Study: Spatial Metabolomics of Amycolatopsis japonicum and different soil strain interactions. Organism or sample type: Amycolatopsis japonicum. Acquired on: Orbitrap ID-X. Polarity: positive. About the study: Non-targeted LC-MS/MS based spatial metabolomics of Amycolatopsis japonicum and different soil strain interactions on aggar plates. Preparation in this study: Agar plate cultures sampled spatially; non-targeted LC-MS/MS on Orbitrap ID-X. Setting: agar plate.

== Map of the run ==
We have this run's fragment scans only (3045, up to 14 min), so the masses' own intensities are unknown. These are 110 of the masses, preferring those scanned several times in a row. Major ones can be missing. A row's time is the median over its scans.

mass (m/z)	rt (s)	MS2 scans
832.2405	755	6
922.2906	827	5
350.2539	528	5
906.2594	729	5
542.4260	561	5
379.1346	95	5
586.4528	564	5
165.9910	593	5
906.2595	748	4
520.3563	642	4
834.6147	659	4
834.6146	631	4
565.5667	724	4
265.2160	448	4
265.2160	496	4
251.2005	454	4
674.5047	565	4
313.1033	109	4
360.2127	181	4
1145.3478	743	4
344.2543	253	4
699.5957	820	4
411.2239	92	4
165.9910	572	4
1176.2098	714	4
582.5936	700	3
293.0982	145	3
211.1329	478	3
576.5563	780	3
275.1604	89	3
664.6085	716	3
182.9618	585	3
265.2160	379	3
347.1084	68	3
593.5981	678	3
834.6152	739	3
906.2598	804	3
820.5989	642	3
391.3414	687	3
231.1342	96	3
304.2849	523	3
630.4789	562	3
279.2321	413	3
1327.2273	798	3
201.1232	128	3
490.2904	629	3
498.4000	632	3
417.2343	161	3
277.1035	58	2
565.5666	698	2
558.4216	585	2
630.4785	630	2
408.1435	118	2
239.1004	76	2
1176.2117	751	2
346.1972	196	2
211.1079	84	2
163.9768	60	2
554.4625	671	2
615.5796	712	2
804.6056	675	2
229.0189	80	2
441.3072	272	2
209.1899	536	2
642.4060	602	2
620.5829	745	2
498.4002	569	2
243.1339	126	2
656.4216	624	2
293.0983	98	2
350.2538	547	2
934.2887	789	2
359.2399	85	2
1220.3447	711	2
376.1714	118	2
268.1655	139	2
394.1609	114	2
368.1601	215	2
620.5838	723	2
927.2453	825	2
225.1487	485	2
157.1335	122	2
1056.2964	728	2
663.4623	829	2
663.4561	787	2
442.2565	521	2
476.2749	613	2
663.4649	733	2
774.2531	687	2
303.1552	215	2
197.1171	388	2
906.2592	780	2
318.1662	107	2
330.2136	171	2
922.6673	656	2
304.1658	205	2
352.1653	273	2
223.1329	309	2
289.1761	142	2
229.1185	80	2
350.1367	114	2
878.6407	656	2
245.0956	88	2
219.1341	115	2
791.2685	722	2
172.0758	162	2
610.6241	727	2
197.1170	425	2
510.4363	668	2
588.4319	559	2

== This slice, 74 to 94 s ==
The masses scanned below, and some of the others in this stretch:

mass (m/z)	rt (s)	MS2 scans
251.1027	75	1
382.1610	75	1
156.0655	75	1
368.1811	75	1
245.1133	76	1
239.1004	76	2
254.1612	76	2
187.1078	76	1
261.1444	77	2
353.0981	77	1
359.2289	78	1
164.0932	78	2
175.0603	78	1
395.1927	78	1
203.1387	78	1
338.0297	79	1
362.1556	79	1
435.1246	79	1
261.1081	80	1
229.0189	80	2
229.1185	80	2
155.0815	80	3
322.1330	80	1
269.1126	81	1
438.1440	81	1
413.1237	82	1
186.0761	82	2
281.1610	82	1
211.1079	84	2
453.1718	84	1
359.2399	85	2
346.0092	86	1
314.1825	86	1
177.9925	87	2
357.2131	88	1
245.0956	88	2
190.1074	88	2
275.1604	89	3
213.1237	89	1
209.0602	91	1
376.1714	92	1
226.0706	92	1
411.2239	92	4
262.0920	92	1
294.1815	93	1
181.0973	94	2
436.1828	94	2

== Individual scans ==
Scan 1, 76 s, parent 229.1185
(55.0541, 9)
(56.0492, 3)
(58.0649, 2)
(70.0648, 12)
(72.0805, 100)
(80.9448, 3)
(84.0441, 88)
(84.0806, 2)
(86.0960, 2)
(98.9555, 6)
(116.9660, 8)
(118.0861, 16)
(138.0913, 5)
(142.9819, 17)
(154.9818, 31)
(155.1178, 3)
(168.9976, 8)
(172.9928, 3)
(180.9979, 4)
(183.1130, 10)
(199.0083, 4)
Composition C10H17N2O4+; not identified further.
Annotated peaks: 183.1130: C9H15N2O2+; 138.0913: C8H12NO+; 118.0861: C5H12NO2+; 84.0441: C4H6NO+; 72.0805: C4H10N+; 70.0648: C4H8N+; 55.0541: C4H7+

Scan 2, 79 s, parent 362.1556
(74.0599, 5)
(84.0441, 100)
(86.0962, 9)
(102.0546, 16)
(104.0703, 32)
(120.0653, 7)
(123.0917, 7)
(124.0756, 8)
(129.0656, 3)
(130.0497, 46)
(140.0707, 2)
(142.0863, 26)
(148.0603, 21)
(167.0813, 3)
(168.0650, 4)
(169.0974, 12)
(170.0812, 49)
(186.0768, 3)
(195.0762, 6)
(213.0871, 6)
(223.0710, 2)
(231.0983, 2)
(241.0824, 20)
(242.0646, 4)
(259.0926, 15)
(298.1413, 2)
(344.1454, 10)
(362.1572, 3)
Ion C14H24N3O8+, likely [M+H]+ of C14H23N3O8; structure open. Class: Carboxylic acids and derivatives.
Annotated peaks: 362.1572: precursor; 344.1454: C14H22N3O7+; 259.0926: C10H15N2O6+; 242.0646: C10H12NO6+; 241.0824: C10H13N2O5+; 213.0871: C9H13N2O4+; 195.0762: C9H11N2O3+; 170.0812: C8H12NO3+; 169.0974: C8H13N2O2+; 168.0650: C8H10NO3+; 148.0603: C5H10NO4+; 142.0863: C7H12NO2+; 130.0497: C5H8NO3+; 124.0756: C7H10NO+; 123.0917: C7H11N2+; 120.0653: C4H10NO3+; 104.0703: C4H10NO2+; 102.0546: C4H8NO2+; 86.0962: C5H12N+; 84.0441: C4H6NO+; 74.0599: C3H8NO+

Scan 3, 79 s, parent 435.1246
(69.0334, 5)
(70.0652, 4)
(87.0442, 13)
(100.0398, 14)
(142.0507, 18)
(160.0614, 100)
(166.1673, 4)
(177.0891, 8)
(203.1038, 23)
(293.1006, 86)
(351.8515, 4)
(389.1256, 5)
Tentative composition C16H23N2O12+. A better scan would help confirm this.

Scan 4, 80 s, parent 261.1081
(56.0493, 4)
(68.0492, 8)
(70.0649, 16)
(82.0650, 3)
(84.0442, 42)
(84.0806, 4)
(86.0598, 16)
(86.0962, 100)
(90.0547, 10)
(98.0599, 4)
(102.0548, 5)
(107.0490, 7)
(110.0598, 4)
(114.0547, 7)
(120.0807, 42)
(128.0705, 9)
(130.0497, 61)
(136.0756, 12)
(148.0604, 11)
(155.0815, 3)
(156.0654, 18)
Ion C10H17N2O6+, likely [M+H]+ of C10H16N2O6; structure open. Class: Carboxylic acids and derivatives.
Candidates for C10H16N2O6 [M+H]+, with the chance of each: CC(=O)NC(CCC(=O)NC(C)C(=O)O)C(=O)O (in silico) 0.18; none of these 0.82
Annotated peaks: 156.0654: C7H10NO3+; 148.0604: C5H10NO4+; 136.0756: C8H10NO+; 130.0497: C5H8NO3+; 128.0705: C6H10NO2+; 120.0807: C8H10N+; 114.0547: C5H8NO2+; 107.0490: C7H7O+; 102.0548: C4H8NO2+; 98.0599: C5H8NO+; 90.0547: C3H8NO2+; 86.0962: C5H12N+; 86.0598: C4H8NO+; 84.0442: C4H6NO+; 70.0649: C4H8N+; 68.0492: C4H6N+

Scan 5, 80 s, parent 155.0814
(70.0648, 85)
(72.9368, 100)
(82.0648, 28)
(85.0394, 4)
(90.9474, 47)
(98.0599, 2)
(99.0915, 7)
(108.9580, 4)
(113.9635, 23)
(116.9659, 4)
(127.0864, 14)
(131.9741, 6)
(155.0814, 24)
Tentative composition C7H11N2O2+. Some main peaks are unassigned, so the spectrum may be mixed.

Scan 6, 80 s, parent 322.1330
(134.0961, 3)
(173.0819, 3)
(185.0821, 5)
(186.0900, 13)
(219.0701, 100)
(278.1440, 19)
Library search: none. No formula scored well.

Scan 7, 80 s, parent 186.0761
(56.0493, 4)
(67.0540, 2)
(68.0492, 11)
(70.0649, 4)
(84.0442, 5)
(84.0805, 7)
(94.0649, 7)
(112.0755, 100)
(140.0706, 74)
Composition C8H12NO4+; not identified further.
Annotated peaks: 140.0706: C7H10NO2+; 112.0755: C6H10NO+; 94.0649: C6H8N+; 84.0805: C5H10N+; 84.0442: C4H6NO+; 68.0492: C4H6N+

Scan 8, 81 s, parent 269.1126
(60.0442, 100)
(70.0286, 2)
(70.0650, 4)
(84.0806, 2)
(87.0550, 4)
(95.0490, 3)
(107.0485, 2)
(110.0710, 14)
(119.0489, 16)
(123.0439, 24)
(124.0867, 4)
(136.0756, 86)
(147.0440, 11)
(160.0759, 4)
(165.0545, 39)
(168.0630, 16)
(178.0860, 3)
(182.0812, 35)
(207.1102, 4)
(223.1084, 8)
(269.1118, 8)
Ser-Tyr, C12H16N2O5, [M+H]+, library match (level 2). SMILES c1cc(CC(NC(=O)C(N)CO)C(=O)O)ccc1O. (Carboxylic acids and derivatives).
Annotated peaks: 269.1118: precursor; 182.0812: C9H12NO3+; 178.0860: C10H12NO2+; 165.0545: C9H9O3+; 160.0759: C10H10NO+; 147.0440: C9H7O2+; 136.0756: C8H10NO+ tyrosine immonium; 123.0439: C7H7O2+; 119.0489: C8H7O+; 87.0550: C3H7N2O+; 60.0442: C2H6NO+

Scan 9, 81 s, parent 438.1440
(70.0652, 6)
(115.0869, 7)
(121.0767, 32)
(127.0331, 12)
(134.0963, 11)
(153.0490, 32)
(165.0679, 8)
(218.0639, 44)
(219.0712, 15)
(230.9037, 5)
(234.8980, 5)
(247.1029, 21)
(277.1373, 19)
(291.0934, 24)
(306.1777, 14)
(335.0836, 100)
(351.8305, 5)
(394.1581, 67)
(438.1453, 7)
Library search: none. No formula scored well. Small ions: 134.0963 C9H12N+, 115.0869 C5H11N2O+, 70.0652 C4H8N+.

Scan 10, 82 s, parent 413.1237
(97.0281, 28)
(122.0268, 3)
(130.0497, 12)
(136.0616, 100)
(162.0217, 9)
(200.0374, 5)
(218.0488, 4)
Ion C15H21N6O6S+, likely [M+H]+ of C15H20N6O6S; structure open. Class: 5'-deoxyribonucleosides.
Candidates for C15H20N6O6S [M+H]+, with the chance of each: CC(=O)NC(CSCC1OC(n2cnc3c(N)ncnc32)C(O)C1O)C(=O)O (in silico) 0.22; none of these 0.78
Annotated peaks: 200.0374: C8H10NO3S+; 162.0217: C5H8NO3S+; 136.0616: C5H6N5+; 130.0497: C5H8NO3+; 97.0281: C5H5O2+

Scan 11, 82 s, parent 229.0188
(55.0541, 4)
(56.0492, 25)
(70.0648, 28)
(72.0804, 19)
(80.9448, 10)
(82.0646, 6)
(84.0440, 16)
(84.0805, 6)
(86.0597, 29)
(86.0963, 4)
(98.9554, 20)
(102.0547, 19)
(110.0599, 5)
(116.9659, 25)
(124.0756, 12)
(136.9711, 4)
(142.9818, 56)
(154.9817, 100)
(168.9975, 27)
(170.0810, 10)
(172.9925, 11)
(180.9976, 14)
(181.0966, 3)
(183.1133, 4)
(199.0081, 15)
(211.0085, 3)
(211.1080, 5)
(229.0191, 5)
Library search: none. No formula scored well. Losses from the precursor: CH2O to 199.0081, C2H4O2 to 168.9975.

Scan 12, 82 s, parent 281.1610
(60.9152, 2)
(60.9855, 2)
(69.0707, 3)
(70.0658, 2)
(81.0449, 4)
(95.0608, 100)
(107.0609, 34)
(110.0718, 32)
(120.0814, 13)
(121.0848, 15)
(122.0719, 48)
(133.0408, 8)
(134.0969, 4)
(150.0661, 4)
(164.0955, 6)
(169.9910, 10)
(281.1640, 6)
Ion C13H21N4O3+, likely [M+H]+ of C13H20N4O3; structure open.
Annotated peaks: 134.0969: C9H12N+; 122.0719: C6H8N3+; 121.0848: C5H13O3+; 120.0814: C8H10N+; 110.0718: C5H8N3+; 107.0609: C6H7N2+; 95.0608: C5H7N2+

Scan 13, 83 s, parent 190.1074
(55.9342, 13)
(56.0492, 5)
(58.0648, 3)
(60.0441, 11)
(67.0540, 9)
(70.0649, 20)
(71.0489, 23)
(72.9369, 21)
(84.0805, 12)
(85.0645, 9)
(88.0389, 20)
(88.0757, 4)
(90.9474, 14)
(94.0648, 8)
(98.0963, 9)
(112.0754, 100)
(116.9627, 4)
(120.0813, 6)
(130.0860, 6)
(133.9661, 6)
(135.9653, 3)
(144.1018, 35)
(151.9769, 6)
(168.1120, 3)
Composition C8H16NO4+; not identified further.
Annotated peaks: 144.1018: C7H14NO2+; 130.0860: C6H12NO2+; 112.0754: C6H10NO+; 98.0963: C6H12N+; 94.0648: C6H8N+; 88.0389: C3H6NO2+; 85.0645: C5H9O+; 84.0805: C5H10N+; 71.0489: C4H7O+; 70.0649: C4H8N+; 67.0540: C5H7+; 60.0441: C2H6NO+; 56.0492: C3H6N+

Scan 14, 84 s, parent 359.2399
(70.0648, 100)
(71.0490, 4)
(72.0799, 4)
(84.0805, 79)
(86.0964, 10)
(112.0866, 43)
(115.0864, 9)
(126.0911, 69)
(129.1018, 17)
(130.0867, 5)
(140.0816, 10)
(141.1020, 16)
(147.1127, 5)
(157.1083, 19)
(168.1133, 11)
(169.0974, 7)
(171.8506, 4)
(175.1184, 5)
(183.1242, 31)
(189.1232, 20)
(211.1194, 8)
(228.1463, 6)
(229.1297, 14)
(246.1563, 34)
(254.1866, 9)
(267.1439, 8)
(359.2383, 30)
Ion C15H31N6O4+, likely [M+H]+ of C15H30N6O4; structure open.
Annotated peaks: 359.2383: precursor; 267.1439: C12H19N4O3+; 254.1866: C13H24N3O2+; 246.1563: C9H20N5O3+; 229.1297: C9H17N4O3+; 211.1194: C9H15N4O2+; 189.1232: C8H17N2O3+; 183.1242: C8H15N4O+; 175.1184: C6H15N4O2+; 169.0974: C8H13N2O2+; 168.1133: C8H14N3O+; 157.1083: C6H13N4O+; 147.1127: C6H15N2O2+; 141.1020: C7H13N2O+; 140.0816: C6H10N3O+; 130.0867: C6H12NO2+; 129.1018: C6H13N2O+; 126.0911: C7H12NO+; 115.0864: C5H11N2O+; 112.0866: C5H10N3+; 86.0964: C5H12N+; 84.0805: C5H10N+; 71.0490: C4H7O+; 70.0648: C4H8N+

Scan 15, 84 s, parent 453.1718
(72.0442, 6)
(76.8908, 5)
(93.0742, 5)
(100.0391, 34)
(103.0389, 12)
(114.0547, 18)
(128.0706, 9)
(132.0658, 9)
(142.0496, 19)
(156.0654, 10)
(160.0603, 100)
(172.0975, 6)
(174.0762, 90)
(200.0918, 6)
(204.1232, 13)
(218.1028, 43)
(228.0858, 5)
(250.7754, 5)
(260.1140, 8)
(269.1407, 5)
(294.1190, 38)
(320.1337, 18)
Ion C17H29N2O12+, likely [M+H]+ of C17H28N2O12; structure open.
Annotated peaks: 320.1337: C13H22NO8+; 228.0858: C10H14NO5+; 218.1028: C9H16NO5+; 204.1232: C9H18NO4+; 200.0918: C9H14NO4+; 174.0762: C7H12NO4+; 160.0603: C6H10NO4+; 156.0654: C7H10NO3+; 142.0496: C6H8NO3+; 132.0658: C5H10NO3+; 128.0706: C6H10NO2+; 114.0547: C5H8NO2+; 103.0389: C4H7O3+; 100.0391: C4H6NO2+; 72.0442: C3H6NO+

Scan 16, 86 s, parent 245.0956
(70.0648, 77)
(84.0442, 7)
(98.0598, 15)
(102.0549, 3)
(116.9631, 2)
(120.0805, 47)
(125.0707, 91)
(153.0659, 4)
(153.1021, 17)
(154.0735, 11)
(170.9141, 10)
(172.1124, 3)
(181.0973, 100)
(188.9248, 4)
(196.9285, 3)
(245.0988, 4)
[M+H]+ of C10H16N2O3S; a weak lead is Cyclo(L-Pro-OMet), C[S+]([O-])CCC1NC(=O)C2CCCN2C1=O or something close to it.
Annotated peaks: 181.0973: C9H13N2O2+; 154.0735: C7H10N2O2+•; 153.1021: C8H13N2O+; 125.0707: C6H9N2O+; 120.0805: C8H10N+; 98.0598: C5H8NO+; 84.0442: C4H6NO+; 70.0648: C4H8N+

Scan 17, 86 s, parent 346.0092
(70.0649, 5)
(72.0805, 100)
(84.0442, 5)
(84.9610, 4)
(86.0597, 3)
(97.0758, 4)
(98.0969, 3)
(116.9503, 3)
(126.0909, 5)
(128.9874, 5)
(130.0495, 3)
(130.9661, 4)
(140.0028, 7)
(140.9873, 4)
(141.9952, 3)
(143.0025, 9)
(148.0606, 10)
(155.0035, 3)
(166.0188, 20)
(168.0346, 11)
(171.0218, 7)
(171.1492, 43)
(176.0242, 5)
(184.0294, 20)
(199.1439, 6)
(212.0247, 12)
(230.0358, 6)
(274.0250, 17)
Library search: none. No formula scored well. Small ions: 148.0606 C5H10NO4+, 72.0805 C4H10N+, 70.0649 C4H8N+.

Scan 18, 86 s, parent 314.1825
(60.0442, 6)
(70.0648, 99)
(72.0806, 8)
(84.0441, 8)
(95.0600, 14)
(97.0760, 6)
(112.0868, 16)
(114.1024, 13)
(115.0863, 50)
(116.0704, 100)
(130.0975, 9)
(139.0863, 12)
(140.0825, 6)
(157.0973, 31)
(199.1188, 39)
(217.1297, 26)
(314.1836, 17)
Ion C13H24N5O4+, likely [M+H]+ of C13H23N5O4; structure open.
Candidates for C13H23N5O4 [M+H]+, with the chance of each: CC(=O)NC(CCCNC(=N)N)C(=O)N1CCCC1C(=O)O (in silico) 0.21; none of these 0.79
Annotated peaks: 314.1836: precursor; 217.1297: C8H17N4O3+; 199.1188: C8H15N4O2+; 157.0973: C7H13N2O2+; 140.0825: C6H10N3O+; 139.0863: C7H11N2O+; 130.0975: C5H12N3O+; 116.0704: C5H10NO2+; 115.0863: C5H11N2O+; 114.1024: C5H12N3+; 112.0868: C5H10N3+; 97.0760: C5H9N2+; 95.0600: C5H7N2+; 84.0441: C4H6NO+; 72.0806: C4H10N+; 70.0648: C4H8N+; 60.0442: C2H6NO+

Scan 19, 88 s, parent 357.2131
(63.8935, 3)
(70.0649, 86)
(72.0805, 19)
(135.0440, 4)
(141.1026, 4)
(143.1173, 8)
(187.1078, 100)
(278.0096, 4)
Ion C16H29N4O5+, likely [M+H]+ of C16H28N4O5; structure open. Class: Polypeptides.
Candidates for C16H28N4O5 [M+H]+, with the chance of each: CC(NC(=O)C1CCCN1C(=O)C(C)NC(=O)C(N)C(C)C)C(=O)O 0.48; CC(N)C(=O)NC(C(=O)N1CCCC1C(=O)NC(C)C(=O)O)C(C)C 0.15; none of these 0.37
Annotated peaks: 187.1078: C8H15N2O3+; 143.1173: C7H15N2O+; 141.1026: C7H13N2O+; 135.0440: C8H7O2+; 72.0805: C4H10N+; 70.0649: C4H8N+

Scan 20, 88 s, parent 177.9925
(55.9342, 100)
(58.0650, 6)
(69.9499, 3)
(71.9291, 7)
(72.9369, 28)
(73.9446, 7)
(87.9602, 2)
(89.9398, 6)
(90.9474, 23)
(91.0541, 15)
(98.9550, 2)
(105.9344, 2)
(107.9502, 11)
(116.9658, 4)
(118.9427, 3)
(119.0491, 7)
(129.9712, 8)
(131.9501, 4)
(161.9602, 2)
Likely inorganic or metal-containing ion.

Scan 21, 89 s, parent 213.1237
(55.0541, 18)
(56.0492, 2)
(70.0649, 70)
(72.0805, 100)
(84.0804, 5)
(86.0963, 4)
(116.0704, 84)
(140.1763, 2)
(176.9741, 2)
Composition C10H17N2O3+; not identified further. Class: Carboxylic acids and derivatives.
Annotated peaks: 116.0704: C5H10NO2+; 86.0963: C5H12N+; 84.0804: C5H10N+; 72.0805: C4H10N+; 70.0649: C4H8N+; 55.0541: C4H7+

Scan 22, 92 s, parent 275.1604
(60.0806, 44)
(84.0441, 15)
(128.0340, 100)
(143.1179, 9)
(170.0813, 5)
Tentative composition C12H23N2O5+.
Annotated peaks: 170.0813: C8H12NO3+; 143.1179: C7H15N2O+; 128.0340: C5H6NO3+; 84.0441: C4H6NO+; 60.0806: C3H10N+

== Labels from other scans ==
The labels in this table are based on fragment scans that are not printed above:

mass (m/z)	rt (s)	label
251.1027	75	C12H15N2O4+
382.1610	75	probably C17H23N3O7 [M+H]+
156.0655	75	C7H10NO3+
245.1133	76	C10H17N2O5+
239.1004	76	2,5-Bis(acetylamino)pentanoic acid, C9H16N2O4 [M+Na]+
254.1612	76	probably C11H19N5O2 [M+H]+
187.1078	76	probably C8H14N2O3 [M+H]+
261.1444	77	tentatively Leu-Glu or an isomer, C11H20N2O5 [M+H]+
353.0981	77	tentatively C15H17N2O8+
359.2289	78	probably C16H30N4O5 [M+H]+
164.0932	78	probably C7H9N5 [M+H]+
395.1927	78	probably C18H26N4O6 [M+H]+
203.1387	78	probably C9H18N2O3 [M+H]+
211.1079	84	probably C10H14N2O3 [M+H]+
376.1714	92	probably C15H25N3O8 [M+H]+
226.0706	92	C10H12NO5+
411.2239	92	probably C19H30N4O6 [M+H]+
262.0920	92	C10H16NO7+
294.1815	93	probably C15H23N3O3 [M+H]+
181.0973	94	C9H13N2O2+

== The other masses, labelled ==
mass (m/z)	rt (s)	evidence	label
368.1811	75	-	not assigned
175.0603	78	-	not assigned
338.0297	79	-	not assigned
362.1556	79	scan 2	probably C14H23N3O8 [M+H]+
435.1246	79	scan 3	tentatively C16H23N2O12+
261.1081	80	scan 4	probably C10H16N2O6 [M+H]+
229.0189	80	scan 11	not assigned
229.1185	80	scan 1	C10H17N2O4+
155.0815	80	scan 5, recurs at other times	tentatively C7H11N2O2+ (the spectrum may be mixed) (perhaps background, or a peak's tail)
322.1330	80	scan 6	not assigned
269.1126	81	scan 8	putatively Ser-Tyr, C12H16N2O5 [M+H]+
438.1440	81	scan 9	not assigned
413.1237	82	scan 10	probably C15H20N6O6S [M+H]+
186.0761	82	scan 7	C8H12NO4+
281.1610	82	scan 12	probably C13H20N4O3 [M+H]+
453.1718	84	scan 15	probably C17H28N2O12 [M+H]+
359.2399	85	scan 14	probably C15H30N6O4 [M+H]+
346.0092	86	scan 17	not assigned
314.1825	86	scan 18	probably C13H23N5O4 [M+H]+
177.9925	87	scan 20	probably an inorganic or metal-containing ion
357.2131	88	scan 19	probably C16H28N4O5 [M+H]+
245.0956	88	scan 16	tentatively Cyclo(L-Pro-OMet) or an isomer, C10H16N2O3S [M+H]+
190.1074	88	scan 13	C8H16NO4+
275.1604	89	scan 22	tentatively C12H23N2O5+
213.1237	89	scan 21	C10H17N2O3+
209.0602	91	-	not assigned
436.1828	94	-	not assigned